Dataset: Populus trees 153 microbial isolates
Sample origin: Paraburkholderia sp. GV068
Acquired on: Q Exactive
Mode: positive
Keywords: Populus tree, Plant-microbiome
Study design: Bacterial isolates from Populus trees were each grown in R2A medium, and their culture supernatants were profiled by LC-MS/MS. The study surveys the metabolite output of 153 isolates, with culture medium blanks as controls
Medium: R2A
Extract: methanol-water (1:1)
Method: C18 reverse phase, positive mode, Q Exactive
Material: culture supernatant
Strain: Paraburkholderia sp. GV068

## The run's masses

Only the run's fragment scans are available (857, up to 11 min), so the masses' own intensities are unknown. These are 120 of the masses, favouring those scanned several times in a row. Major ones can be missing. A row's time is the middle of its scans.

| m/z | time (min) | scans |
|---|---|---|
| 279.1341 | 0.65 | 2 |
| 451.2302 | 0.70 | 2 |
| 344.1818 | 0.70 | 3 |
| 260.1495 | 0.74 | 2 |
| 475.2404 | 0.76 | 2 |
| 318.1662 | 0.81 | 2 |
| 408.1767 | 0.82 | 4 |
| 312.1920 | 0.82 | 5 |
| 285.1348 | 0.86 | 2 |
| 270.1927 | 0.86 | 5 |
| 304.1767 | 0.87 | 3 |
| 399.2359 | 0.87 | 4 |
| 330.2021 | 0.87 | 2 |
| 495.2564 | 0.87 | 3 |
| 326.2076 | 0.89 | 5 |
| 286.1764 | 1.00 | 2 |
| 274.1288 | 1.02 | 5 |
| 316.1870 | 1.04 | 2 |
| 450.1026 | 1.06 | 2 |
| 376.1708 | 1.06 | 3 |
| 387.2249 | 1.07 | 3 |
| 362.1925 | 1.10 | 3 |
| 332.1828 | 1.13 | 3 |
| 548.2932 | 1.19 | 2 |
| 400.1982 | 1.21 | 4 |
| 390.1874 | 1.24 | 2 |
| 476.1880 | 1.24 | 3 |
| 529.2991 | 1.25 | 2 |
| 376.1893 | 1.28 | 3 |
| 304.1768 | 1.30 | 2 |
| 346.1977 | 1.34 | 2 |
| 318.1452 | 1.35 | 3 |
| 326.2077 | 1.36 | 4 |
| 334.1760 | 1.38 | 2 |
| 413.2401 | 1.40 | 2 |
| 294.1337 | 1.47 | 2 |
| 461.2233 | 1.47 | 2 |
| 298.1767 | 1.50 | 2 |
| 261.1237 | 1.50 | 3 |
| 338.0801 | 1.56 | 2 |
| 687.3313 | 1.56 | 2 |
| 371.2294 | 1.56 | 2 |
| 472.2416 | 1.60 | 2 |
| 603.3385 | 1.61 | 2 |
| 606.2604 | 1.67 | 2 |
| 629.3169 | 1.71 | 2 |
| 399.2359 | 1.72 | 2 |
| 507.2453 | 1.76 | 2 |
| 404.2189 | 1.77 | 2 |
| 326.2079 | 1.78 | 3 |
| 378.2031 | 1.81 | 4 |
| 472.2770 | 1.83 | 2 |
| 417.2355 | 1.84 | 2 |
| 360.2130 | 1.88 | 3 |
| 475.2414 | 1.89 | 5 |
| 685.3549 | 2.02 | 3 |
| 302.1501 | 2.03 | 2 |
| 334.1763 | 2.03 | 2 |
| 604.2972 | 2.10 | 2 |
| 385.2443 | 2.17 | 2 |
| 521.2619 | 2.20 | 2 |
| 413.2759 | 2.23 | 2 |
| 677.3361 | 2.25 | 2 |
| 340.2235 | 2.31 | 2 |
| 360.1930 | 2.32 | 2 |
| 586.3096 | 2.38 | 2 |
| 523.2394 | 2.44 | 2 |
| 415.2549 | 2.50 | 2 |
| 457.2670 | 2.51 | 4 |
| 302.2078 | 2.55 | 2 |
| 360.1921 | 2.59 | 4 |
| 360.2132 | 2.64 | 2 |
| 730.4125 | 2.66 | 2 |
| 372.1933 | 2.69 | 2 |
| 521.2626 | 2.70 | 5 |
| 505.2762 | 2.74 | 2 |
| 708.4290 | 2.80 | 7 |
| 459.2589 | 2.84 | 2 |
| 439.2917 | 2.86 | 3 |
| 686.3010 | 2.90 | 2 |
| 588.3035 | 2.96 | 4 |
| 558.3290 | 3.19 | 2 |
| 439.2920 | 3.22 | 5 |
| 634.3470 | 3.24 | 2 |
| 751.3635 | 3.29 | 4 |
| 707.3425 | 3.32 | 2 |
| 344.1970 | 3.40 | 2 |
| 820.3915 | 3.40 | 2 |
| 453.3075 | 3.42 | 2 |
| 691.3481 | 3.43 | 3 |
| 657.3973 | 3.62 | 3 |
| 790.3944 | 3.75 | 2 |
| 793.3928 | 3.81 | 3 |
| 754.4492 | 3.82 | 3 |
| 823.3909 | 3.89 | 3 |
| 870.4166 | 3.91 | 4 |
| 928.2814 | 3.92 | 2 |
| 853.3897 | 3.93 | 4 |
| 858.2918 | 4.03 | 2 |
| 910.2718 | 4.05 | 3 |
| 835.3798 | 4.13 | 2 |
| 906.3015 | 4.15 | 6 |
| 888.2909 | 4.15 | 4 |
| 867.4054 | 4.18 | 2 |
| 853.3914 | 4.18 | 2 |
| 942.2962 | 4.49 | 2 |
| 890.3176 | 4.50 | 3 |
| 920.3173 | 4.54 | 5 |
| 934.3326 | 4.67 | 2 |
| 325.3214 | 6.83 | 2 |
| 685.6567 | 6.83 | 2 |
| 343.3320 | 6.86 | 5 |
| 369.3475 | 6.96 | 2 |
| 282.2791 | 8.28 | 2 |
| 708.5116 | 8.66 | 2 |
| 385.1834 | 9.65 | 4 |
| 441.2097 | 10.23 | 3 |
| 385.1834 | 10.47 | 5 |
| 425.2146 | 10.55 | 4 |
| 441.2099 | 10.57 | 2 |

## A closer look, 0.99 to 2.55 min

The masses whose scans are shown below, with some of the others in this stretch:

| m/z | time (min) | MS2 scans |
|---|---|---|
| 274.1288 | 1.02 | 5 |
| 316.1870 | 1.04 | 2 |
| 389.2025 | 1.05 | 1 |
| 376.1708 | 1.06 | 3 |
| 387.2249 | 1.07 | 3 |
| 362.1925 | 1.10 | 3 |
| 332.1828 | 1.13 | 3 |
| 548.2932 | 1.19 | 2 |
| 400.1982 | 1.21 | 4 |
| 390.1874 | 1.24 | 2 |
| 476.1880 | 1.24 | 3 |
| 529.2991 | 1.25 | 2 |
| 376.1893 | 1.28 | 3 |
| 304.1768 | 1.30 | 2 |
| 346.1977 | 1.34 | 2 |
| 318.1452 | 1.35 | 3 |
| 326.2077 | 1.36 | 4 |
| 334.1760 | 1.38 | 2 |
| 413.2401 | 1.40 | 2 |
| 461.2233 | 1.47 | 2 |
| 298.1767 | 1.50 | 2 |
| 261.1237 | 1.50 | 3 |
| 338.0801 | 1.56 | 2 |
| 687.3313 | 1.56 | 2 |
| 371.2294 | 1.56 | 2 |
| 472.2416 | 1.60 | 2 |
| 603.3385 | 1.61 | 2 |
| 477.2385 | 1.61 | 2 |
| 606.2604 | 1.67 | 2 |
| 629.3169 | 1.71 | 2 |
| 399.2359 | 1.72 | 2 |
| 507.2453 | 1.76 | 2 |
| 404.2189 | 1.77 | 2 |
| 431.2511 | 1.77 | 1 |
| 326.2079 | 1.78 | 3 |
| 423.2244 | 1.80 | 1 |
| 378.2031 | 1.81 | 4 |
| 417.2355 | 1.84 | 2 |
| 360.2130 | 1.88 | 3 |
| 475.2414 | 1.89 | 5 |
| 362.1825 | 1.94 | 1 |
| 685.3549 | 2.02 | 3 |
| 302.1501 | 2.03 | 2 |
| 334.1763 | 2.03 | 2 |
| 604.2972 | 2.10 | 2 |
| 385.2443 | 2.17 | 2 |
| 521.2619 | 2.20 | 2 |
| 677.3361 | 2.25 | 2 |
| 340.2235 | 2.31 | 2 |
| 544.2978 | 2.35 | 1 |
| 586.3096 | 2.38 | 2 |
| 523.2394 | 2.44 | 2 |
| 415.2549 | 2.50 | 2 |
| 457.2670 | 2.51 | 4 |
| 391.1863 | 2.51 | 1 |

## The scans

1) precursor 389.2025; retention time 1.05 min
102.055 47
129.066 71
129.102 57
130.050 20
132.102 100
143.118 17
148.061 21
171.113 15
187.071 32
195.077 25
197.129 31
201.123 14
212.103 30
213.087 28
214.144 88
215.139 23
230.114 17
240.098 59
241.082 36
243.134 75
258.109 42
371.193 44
Ion C16H29N4O7+, likely [M+H]+ of C16H28N4O7; structure open. Confidence 0.97.
Peak assignments:
  102.055 = C4H8NO2+
  129.066 = C5H9N2O2+
  130.050 = C5H8NO3+
  132.102 = C6H14NO2+
  143.118 = C7H15N2O+
  148.061 = C5H10NO4+
  171.113 = C8H15N2O2+
  187.071 = C7H11N2O4+
  195.077 = C9H11N2O3+
  197.129 = C10H17N2O2+
  201.123 = C9H17N2O3+
  212.103 = C9H14N3O3+
  213.087 = C9H13N2O4+
  214.144 = C11H20NO3+
  215.139 = C10H19N2O3+
  230.114 = C9H16N3O4+
  240.098 = C10H14N3O4+
  241.082 = C10H13N2O5+
  243.134 = C11H19N2O4+
  258.109 = C10H16N3O5+
  371.193 = C16H27N4O6+ loss of H2O

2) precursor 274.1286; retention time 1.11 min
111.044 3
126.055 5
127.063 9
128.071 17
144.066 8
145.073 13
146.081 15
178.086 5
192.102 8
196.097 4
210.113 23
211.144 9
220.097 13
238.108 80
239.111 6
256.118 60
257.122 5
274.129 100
Ion C12H20NO6+, likely [M+H]+ of C12H19NO6; structure open. Confidence 0.88.
Peak assignments:
  111.044 = C6H7O2+
  126.055 = C6H8NO2+
  128.071 = C6H10NO2+
  144.066 = C6H10NO3+
  146.081 = C6H12NO3+
  178.086 = C10H12NO2+
  192.102 = C11H14NO2+
  196.097 = C10H14NO3+ loss of C2H6O3
  210.113 = C11H16NO3+ loss of CH2O2 + H2O
  220.097 = C12H14NO3+ loss of 3 H2O
  238.108 = C12H16NO4+ loss of 2 H2O
  256.118 = C12H18NO5+ loss of H2O
  274.129 = C12H20NO6+ (precursor)

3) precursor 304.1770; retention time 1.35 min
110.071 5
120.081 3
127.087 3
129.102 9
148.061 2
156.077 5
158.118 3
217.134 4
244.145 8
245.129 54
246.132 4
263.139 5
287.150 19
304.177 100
Tentatively N=C(N)NCCCC1NC(=O)C(Cc2ccccc2)NC1=O or a related isomer (C15H21N5O2, [M+H]+). Confidence 0.62. Class: Carboxylic acids and derivatives.
Peak assignments:
  110.071 = C5H8N3+
  127.087 = C6H11N2O+
  156.077 = C6H10N3O2+
  158.118 = C8H16NO2+
  217.134 = C13H17N2O+ loss of C2H5N3O
  244.145 = C14H18N3O+ loss of CH4N2O
  245.129 = C14H17N2O2+ loss of CH5N3
  287.150 = C15H19N4O2+ loss of NH3
  304.177 = C15H22N5O2+ (precursor)

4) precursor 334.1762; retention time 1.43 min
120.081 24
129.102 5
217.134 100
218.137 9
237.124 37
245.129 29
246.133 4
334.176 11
Tentatively Pro-Phe-Ala, CC(NC(=O)C(Cc1ccccc1)NC(=O)C1CCCN1)C(=O)O or a related isomer (C17H23N3O4, [M+H]+). Confidence 0.52. Class: Polypeptides.
Peak assignments:
  217.134 = C13H17N2O+
  237.124 = C12H17N2O3+ loss of C5H7NO
  245.129 = C14H17N2O2+ loss of C3H7NO2
  334.176 = C17H24N3O4+ (precursor)
Ranked candidates for C17H23N3O4 [M+H]+:
  Pro-Phe-Ala, CC(NC(=O)C(Cc1ccccc1)NC(=O)C1CCCN1)C(=O)O 0.35
  something else 0.65

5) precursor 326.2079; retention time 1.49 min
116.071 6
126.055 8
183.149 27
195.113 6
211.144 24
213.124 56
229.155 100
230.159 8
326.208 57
Ion C16H28N3O4+, likely [M+H]+ of C16H27N3O4; structure open. Confidence 0.98. Class: Polypeptides.
Peak assignments:
  116.071 = C5H10NO2+
  126.055 = C6H8NO2+
  183.149 = C10H19N2O+
  195.113 = C10H15N2O2+
  211.144 = C11H19N2O2+
  213.124 = C10H17N2O3+
  229.155 = C11H21N2O3+ loss of C5H7NO
  326.208 = C16H28N3O4+ (precursor)
Ranked candidates for C16H27N3O4 [M+H]+:
  Pro-Ile-Pro, CCC(C)C(NC(=O)C1CCCN1)C(=O)N1CCCC1C(=O)O 0.20
  Pro-Pro-Ile, CCC(C)C(NC(=O)C1CCCN1C(=O)C1CCCN1)C(=O)O 0.11
  Pro-Leu-Pro, CC(C)CC(NC(=O)C1CCCN1)C(=O)N1CCCC1C(=O)O 0.08
  Pro-Pro-Leu, CC(C)CC(NC(=O)C1CCCN1C(=O)C1CCCN1)C(=O)O 0.05
  something else 0.56

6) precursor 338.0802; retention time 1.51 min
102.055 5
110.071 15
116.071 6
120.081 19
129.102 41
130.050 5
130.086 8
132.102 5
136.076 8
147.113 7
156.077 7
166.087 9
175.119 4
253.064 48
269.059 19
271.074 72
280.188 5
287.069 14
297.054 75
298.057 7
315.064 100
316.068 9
Fragments with one fitting formula: 156.077 C6H10N3O2+, 136.076 C8H10NO+, 132.102 C6H14NO2+, 130.086 C6H12NO2+, 116.071 C5H10NO2+, 110.071 C5H8N3+, 102.055 C4H8NO2+. Possible markers: 110.071 (histidine immonium). No formula scored well. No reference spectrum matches.

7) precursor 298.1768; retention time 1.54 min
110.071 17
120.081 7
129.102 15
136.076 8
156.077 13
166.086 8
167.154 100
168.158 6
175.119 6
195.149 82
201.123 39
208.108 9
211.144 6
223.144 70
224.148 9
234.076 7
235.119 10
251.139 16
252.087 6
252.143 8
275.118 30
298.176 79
Best ion formula, uncertain: C14H24N3O4+. Confidence 0.75.
Peak assignments:
  110.071 = C5H8N3+
  136.076 = C8H10NO+
  156.077 = C6H10N3O2+
  166.086 = C9H12NO2+
  167.154 = C10H19N2+
  195.149 = C11H19N2O+
  201.123 = C9H17N2O3+ loss of C5H7NO
  208.108 = C10H14N3O2+ loss of C4H10O2
  211.144 = C11H19N2O2+ loss of C3H5NO2
  223.144 = C12H19N2O2+ loss of C2H5NO2
  251.139 = C13H19N2O3+ loss of CH5NO
  298.176 = C14H24N3O4+ (precursor)

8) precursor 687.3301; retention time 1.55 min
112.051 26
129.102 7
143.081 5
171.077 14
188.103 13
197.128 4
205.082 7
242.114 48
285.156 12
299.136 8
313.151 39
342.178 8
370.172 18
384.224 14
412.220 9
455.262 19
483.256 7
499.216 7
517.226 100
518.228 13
Ion C28H47N8O12+, likely [M+H]+ of C28H46N8O12; structure open. Confidence 0.73.
Peak assignments:
  112.051 = C4H6N3O+
  143.081 = C6H11N2O2+
  171.077 = C7H11N2O3+
  188.103 = C7H14N3O3+
  197.128 = C10H17N2O2+
  205.082 = C7H13N2O5+
  242.114 = C10H16N3O4+
  285.156 = C12H21N4O4+
  342.178 = C14H24N5O5+
  499.216 = C20H31N6O9+
  517.226 = C20H33N6O10+

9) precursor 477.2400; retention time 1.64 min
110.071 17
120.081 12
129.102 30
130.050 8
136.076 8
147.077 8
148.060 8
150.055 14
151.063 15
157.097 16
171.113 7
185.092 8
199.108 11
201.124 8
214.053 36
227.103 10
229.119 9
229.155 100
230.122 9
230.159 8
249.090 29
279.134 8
Ion C20H37N4O7S+, likely [M+H]+ of C20H36N4O7S; structure open. Confidence 0.84. Class: Polypeptides.
Peak assignments:
  110.071 = C5H8N3+
  130.050 = C5H8NO3+
  136.076 = C8H10NO+
  147.077 = C5H11N2O3+
  148.060 = C5H10NO4+
  150.055 = C8H8NO2+
  151.063 = C8H9NO2+•
  157.097 = C7H13N2O2+
  171.113 = C8H15N2O2+
  185.092 = C8H13N2O3+
  199.108 = C9H15N2O3+
  201.124 = C9H17N2O3+
  214.053 = C9H12NO3S+
  227.103 = C10H15N2O4+
  229.119 = C10H17N2O4+
  229.155 = C11H21N2O3+
  249.090 = C9H17N2O4S+
  279.134 = C14H19N2O4+
Ranked candidates for C20H36N4O7S [M+H]+:
  CCC(C)C(NC(=O)C1CCCN1C(=O)C(CCS(C)=O)NC(=O)C(N)C(C)O)C(=O)O (in silico) 0.08
  CC(C)CC(NC(=O)C1CCCN1C(=O)C(CCS(C)=O)NC(=O)C(N)C(C)O)C(=O)O (in silico) 0.03
  something else 0.89

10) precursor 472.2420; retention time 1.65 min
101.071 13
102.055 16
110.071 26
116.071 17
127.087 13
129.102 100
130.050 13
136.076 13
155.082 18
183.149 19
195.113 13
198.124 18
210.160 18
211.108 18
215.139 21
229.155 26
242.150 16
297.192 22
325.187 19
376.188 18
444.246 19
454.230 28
Best ion formula, uncertain: C20H34N5O8+. This scan alone may not settle the call. Confidence 0.76.
Peak assignments:
  101.071 = C4H9N2O+
  102.055 = C4H8NO2+
  110.071 = C5H8N3+
  116.071 = C5H10NO2+
  127.087 = C6H11N2O+
  130.050 = C5H8NO3+
  136.076 = C8H10NO+
  155.082 = C7H11N2O2+
  183.149 = C10H19N2O+
  195.113 = C10H15N2O2+
  198.124 = C9H16N3O2+
  210.160 = C11H20N3O+
  211.108 = C10H15N2O3+
  215.139 = C10H19N2O3+
  229.155 = C11H21N2O3+
  242.150 = C11H20N3O3+
  297.192 = C14H25N4O3+
  376.188 = C19H26N3O5+
  444.246 = C19H34N5O7+ loss of CO
  454.230 = C20H32N5O7+ loss of H2O

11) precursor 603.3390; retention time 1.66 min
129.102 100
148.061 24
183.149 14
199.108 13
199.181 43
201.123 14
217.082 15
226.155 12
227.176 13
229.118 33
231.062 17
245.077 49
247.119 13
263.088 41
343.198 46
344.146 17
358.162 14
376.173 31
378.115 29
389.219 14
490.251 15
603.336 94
Fragments with one fitting formula: 148.061 C5H10NO4+. Candidate ion formulas, none certain: C31H47N4O8+, score 0.09. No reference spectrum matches.

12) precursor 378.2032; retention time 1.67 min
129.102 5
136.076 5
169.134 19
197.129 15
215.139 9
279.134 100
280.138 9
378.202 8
Tentatively Val-Pro-Tyr, CC(C)C(N)C(=O)N1CCCC1C(=O)NC(Cc1ccc(O)cc1)C(=O)O or a related isomer (C19H27N3O5, [M+H]+). Confidence 0.64. Class: Carboxylic acids and derivatives.
Peak assignments:
  136.076 = C8H10NO+
  169.134 = C9H17N2O+
  197.129 = C10H17N2O2+
  215.139 = C10H19N2O3+
  279.134 = C14H19N2O4+ loss of C5H9NO
  378.202 = C19H28N3O5+ (precursor)

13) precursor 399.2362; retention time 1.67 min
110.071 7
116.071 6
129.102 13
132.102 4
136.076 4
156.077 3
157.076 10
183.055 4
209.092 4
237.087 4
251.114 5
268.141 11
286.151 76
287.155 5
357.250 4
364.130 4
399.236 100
Best ion formula, uncertain: C17H31N6O5+. Confidence 0.64.
Peak assignments:
  110.071 = C5H8N3+
  116.071 = C5H10NO2+
  132.102 = C6H14NO2+
  136.076 = C8H10NO+
  156.077 = C6H10N3O2+
  157.076 = C10H9N2+
  183.055 = C11H7N2O+
  209.092 = C10H13N2O3+
  237.087 = C11H13N2O4+
  251.114 = C11H15N4O3+
  268.141 = C11H18N5O3+
  286.151 = C11H20N5O4+
  399.236 = C17H31N6O5+ (precursor)

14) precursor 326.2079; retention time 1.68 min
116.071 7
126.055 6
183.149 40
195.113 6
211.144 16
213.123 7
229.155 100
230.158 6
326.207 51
Ion C16H28N3O4+, likely [M+H]+ of C16H27N3O4; structure open. Confidence 1.00. Class: Polypeptides.
Peak assignments:
  116.071 = C5H10NO2+
  126.055 = C6H8NO2+
  183.149 = C10H19N2O+
  195.113 = C10H15N2O2+
  211.144 = C11H19N2O2+
  213.123 = C10H17N2O3+
  229.155 = C11H21N2O3+ loss of C5H7NO
  326.207 = C16H28N3O4+ (precursor)
Ranked candidates for C16H27N3O4 [M+H]+:
  Pro-Ile-Pro, CCC(C)C(NC(=O)C1CCCN1)C(=O)N1CCCC1C(=O)O 0.20
  Pro-Pro-Ile, CCC(C)C(NC(=O)C1CCCN1C(=O)C1CCCN1)C(=O)O 0.11
  Pro-Leu-Pro, CC(C)CC(NC(=O)C1CCCN1)C(=O)N1CCCC1C(=O)O 0.08
  Pro-Pro-Leu, CC(C)CC(NC(=O)C1CCCN1C(=O)C1CCCN1)C(=O)O 0.05
  something else 0.56

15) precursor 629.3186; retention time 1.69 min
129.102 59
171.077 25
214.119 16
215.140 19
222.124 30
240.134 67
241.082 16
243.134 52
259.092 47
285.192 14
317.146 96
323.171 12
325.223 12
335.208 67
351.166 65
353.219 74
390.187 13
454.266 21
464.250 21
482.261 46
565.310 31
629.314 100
Fragments with one fitting formula: 171.077 C7H11N2O3+. Candidate ion formulas, none certain: C32H45N4O9+, score 0.40. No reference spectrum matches.

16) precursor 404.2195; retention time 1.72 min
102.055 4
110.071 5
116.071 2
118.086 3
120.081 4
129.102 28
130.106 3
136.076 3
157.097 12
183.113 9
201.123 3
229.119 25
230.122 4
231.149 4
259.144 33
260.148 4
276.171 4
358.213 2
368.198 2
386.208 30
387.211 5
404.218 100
Ion C21H30N3O5+, likely [M+H]+ of C21H29N3O5; structure open. This scan alone may not settle the call. Confidence 0.72.
Peak assignments:
  102.055 = C4H8NO2+
  110.071 = C5H8N3+
  116.071 = C5H10NO2+
  118.086 = C5H12NO2+
  136.076 = C8H10NO+
  157.097 = C7H13N2O2+
  183.113 = C9H15N2O2+
  201.123 = C9H17N2O3+
  229.119 = C10H17N2O4+
  231.149 = C14H19N2O+
  259.144 = C15H19N2O2+
  276.171 = C15H22N3O2+
  358.213 = C20H28N3O3+ loss of CH2O2
  368.198 = C21H26N3O3+ loss of 2 H2O
  386.208 = C21H28N3O4+ loss of H2O
  404.218 = C21H30N3O5+ (precursor)

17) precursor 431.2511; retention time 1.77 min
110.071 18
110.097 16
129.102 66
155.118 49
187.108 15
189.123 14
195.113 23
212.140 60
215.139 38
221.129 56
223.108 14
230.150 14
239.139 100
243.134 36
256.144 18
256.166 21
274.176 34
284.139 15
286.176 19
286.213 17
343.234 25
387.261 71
Ion C19H35N4O7+, likely [M+H]+ of C19H34N4O7; structure open. This scan alone may not settle the call. Confidence 0.77.
Peak assignments:
  110.071 = C5H8N3+
  110.097 = C7H12N+
  155.118 = C8H15N2O+
  187.108 = C8H15N2O3+
  189.123 = C8H17N2O3+
  195.113 = C10H15N2O2+
  212.140 = C10H18N3O2+
  215.139 = C10H19N2O3+
  221.129 = C12H17N2O2+
  223.108 = C11H15N2O3+
  230.150 = C10H20N3O3+
  239.139 = C12H19N2O3+
  243.134 = C11H19N2O4+
  256.166 = C12H22N3O3+
  274.176 = C12H24N3O4+
  284.139 = C16H18N3O2+
  286.176 = C13H24N3O4+
  286.213 = C14H28N3O3+
  343.234 = C16H31N4O4+ loss of C3H4O3
  387.261 = C18H35N4O5+ loss of CO2

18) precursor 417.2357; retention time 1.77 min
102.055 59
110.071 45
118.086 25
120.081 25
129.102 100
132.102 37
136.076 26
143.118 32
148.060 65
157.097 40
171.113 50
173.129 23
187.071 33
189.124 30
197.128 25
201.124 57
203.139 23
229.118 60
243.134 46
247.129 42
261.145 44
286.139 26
Best ion formula, uncertain: C18H33N4O7+. This scan alone may not settle the call. Confidence 0.70.
Peak assignments:
  102.055 = C4H8NO2+
  110.071 = C5H8N3+
  118.086 = C5H12NO2+
  132.102 = C6H14NO2+
  136.076 = C8H10NO+
  143.118 = C7H15N2O+
  148.060 = C5H10NO4+
  157.097 = C7H13N2O2+
  171.113 = C8H15N2O2+
  173.129 = C8H17N2O2+
  187.071 = C7H11N2O4+
  189.124 = C8H17N2O3+
  197.128 = C10H17N2O2+
  201.124 = C9H17N2O3+
  203.139 = C9H19N2O3+
  229.118 = C10H17N2O4+
  243.134 = C11H19N2O4+
  247.129 = C10H19N2O5+
  261.145 = C11H21N2O5+
  286.139 = C12H20N3O5+

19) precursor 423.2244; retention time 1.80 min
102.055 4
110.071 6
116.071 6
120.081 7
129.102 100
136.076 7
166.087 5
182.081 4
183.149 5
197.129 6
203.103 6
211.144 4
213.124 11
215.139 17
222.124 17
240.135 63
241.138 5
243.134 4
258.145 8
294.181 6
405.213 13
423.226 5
Ion C20H31N4O6+, likely [M+H]+ of C20H30N4O6; structure open. Confidence 0.94.
Peak assignments:
  102.055 = C4H8NO2+
  110.071 = C5H8N3+
  116.071 = C5H10NO2+
  136.076 = C8H10NO+
  166.087 = C9H12NO2+
  182.081 = C9H12NO3+
  183.149 = C10H19N2O+
  197.129 = C10H17N2O2+
  203.103 = C8H15N2O4+
  211.144 = C11H19N2O2+
  213.124 = C10H17N2O3+
  215.139 = C10H19N2O3+
  222.124 = C11H16N3O2+
  240.135 = C11H18N3O3+
  243.134 = C11H19N2O4+
  258.145 = C11H20N3O4+
  294.181 = C15H24N3O3+
  405.213 = C20H29N4O5+ loss of H2O
  423.226 = C20H31N4O6+ (precursor)
Ranked candidates for C20H30N4O6 [M+H]+:
  Glu-Lys-Phe, NCCCCC(NC(=O)C(N)CCC(=O)O)C(=O)NC(Cc1ccccc1)C(=O)O 0.21
  something else 0.79

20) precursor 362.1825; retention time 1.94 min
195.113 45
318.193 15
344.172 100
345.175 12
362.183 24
Ion C17H24N5O4+, likely [M+H]+ of C17H23N5O4; structure open. Confidence 0.72.
Peak assignments:
  195.113 = C10H15N2O2+
  318.193 = C16H24N5O2+ loss of CO2
  344.172 = C17H22N5O3+ loss of H2O
  362.183 = C17H24N5O4+ (precursor)

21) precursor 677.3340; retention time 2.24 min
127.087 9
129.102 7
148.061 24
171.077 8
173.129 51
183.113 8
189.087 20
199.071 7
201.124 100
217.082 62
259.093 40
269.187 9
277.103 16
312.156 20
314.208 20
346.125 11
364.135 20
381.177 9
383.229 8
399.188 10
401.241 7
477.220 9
Ion C28H49N6O13+, likely [M+H]+ of C28H48N6O13; structure open. Confidence 0.98.
Peak assignments:
  127.087 = C6H11N2O+
  148.061 = C5H10NO4+
  171.077 = C7H11N2O3+
  173.129 = C8H17N2O2+
  183.113 = C9H15N2O2+
  189.087 = C7H13N2O4+
  199.071 = C8H11N2O4+
  201.124 = C9H17N2O3+
  217.082 = C8H13N2O5+
  259.093 = C10H15N2O6+
  269.187 = C14H25N2O3+
  277.103 = C10H17N2O7+
  312.156 = C14H22N3O5+
  314.208 = C15H28N3O4+
  346.125 = C13H20N3O8+
  364.135 = C13H22N3O9+
  399.188 = C17H27N4O7+
  477.220 = C19H33N4O10+

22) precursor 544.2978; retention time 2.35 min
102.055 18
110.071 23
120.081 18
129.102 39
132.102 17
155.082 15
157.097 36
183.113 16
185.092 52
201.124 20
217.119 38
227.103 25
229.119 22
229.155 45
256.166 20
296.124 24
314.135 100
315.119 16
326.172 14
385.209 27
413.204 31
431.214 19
Ion C24H42N5O9+, likely [M+H]+ of C24H41N5O9; structure open. Confidence 0.96.
Peak assignments:
  102.055 = C4H8NO2+
  110.071 = C5H8N3+
  132.102 = C6H14NO2+
  155.082 = C7H11N2O2+
  157.097 = C7H13N2O2+
  183.113 = C9H15N2O2+
  185.092 = C8H13N2O3+
  201.124 = C9H17N2O3+
  217.119 = C9H17N2O4+
  227.103 = C10H15N2O4+
  229.119 = C10H17N2O4+
  229.155 = C11H21N2O3+
  256.166 = C12H22N3O3+
  296.124 = C13H18N3O5+
  314.135 = C13H20N3O6+
  315.119 = C13H19N2O7+
  326.172 = C15H24N3O5+
  385.209 = C17H29N4O6+
  413.204 = C18H29N4O7+
  431.214 = C18H31N4O8+
Ranked candidates for C24H41N5O9 [M+H]+:
  CC(C)CC(NC(=O)C(NC(=O)C(CCC(=O)O)NC(=O)C1CCCN1C(=O)C(N)CO)C(C)C)C(=O)O (in silico) 0.10
  CCC(C)C(NC(=O)C(NC(=O)C(CCC(=O)O)NC(=O)C1CCCN1C(=O)C(N)CO)C(C)C)C(=O)O (in silico) 0.05
  something else 0.85

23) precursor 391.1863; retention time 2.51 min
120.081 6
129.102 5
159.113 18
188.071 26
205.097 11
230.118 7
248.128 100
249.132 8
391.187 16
Ion C20H27N2O6+, likely [M+H]+ of C20H26N2O6; structure open. Confidence 0.97. Class: Carboxylic acids and derivatives.
Peak assignments:
  159.113 = C7H15N2O2+
  188.071 = C11H10NO2+
  205.097 = C11H13N2O2+
  230.118 = C14H16NO2+
  248.128 = C14H18NO3+
  391.187 = C20H27N2O6+ (precursor)

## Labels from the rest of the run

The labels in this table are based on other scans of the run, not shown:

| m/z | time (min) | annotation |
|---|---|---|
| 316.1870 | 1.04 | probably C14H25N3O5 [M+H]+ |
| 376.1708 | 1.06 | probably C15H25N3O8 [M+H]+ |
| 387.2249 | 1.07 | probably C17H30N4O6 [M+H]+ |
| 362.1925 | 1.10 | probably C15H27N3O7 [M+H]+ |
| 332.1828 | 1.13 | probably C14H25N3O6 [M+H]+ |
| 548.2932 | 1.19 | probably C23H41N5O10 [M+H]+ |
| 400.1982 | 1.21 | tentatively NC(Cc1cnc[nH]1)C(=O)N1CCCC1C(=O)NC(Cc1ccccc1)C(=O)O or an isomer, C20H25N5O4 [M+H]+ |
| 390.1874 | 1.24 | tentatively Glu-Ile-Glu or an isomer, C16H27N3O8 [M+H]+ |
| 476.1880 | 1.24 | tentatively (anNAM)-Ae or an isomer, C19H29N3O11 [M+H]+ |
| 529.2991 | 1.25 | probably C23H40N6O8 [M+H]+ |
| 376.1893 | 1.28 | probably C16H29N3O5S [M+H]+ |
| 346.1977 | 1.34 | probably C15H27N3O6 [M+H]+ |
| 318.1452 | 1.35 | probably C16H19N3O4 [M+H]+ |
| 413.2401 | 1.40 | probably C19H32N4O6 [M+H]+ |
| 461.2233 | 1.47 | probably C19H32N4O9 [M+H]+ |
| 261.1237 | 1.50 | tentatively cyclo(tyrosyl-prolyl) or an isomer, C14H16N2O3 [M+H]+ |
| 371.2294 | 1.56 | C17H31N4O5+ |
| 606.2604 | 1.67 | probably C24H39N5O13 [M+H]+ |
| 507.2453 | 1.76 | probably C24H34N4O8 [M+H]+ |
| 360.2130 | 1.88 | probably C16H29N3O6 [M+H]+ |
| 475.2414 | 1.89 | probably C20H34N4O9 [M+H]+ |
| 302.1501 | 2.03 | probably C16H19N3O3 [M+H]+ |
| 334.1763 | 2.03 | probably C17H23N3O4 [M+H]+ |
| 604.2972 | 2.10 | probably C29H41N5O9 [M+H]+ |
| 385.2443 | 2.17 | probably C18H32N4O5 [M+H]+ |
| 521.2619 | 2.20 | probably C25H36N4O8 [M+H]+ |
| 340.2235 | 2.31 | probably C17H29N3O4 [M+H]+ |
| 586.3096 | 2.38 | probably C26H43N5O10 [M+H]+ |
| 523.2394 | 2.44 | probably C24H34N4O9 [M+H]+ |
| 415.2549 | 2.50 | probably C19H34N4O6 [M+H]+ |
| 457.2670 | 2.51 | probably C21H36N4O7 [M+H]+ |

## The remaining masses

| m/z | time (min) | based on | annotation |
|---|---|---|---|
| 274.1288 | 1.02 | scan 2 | probably C12H19NO6 [M+H]+ |
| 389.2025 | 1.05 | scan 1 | probably C16H28N4O7 [M+H]+ |
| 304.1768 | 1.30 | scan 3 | tentatively N=C(N)NCCCC1NC(=O)C(Cc2ccccc2)NC1=O or an isomer, C15H21N5O2 [M+H]+ |
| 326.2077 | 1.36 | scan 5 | probably C16H27N3O4 [M+H]+ |
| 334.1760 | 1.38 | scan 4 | tentatively Pro-Phe-Ala or an isomer, C17H23N3O4 [M+H]+ |
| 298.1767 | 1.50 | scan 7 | tentatively C14H24N3O4+ |
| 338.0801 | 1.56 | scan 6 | unlabelled |
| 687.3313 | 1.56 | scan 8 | probably C28H46N8O12 [M+H]+ |
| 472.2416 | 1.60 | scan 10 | tentatively C20H34N5O8+ |
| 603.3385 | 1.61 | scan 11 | unlabelled |
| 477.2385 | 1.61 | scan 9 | probably C20H36N4O7S [M+H]+ |
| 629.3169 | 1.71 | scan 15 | unlabelled |
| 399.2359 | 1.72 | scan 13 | tentatively C17H31N6O5+ |
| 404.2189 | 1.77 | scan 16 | probably C21H29N3O5 [M+H]+ |
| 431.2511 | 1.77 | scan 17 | probably C19H34N4O7 [M+H]+ |
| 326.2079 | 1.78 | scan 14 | probably C16H27N3O4 [M+H]+ |
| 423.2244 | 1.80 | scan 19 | probably C20H30N4O6 [M+H]+ |
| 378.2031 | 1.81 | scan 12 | tentatively Val-Pro-Tyr or an isomer, C19H27N3O5 [M+H]+ |
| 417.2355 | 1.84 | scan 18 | tentatively C18H33N4O7+ |
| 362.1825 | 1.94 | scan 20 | probably C17H23N5O4 [M+H]+ |
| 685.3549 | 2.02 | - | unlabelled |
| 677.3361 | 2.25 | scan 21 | probably C28H48N6O13 [M+H]+ |
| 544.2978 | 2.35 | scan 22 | probably C24H41N5O9 [M+H]+ |
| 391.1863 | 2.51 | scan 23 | probably C20H26N2O6 [M+H]+ |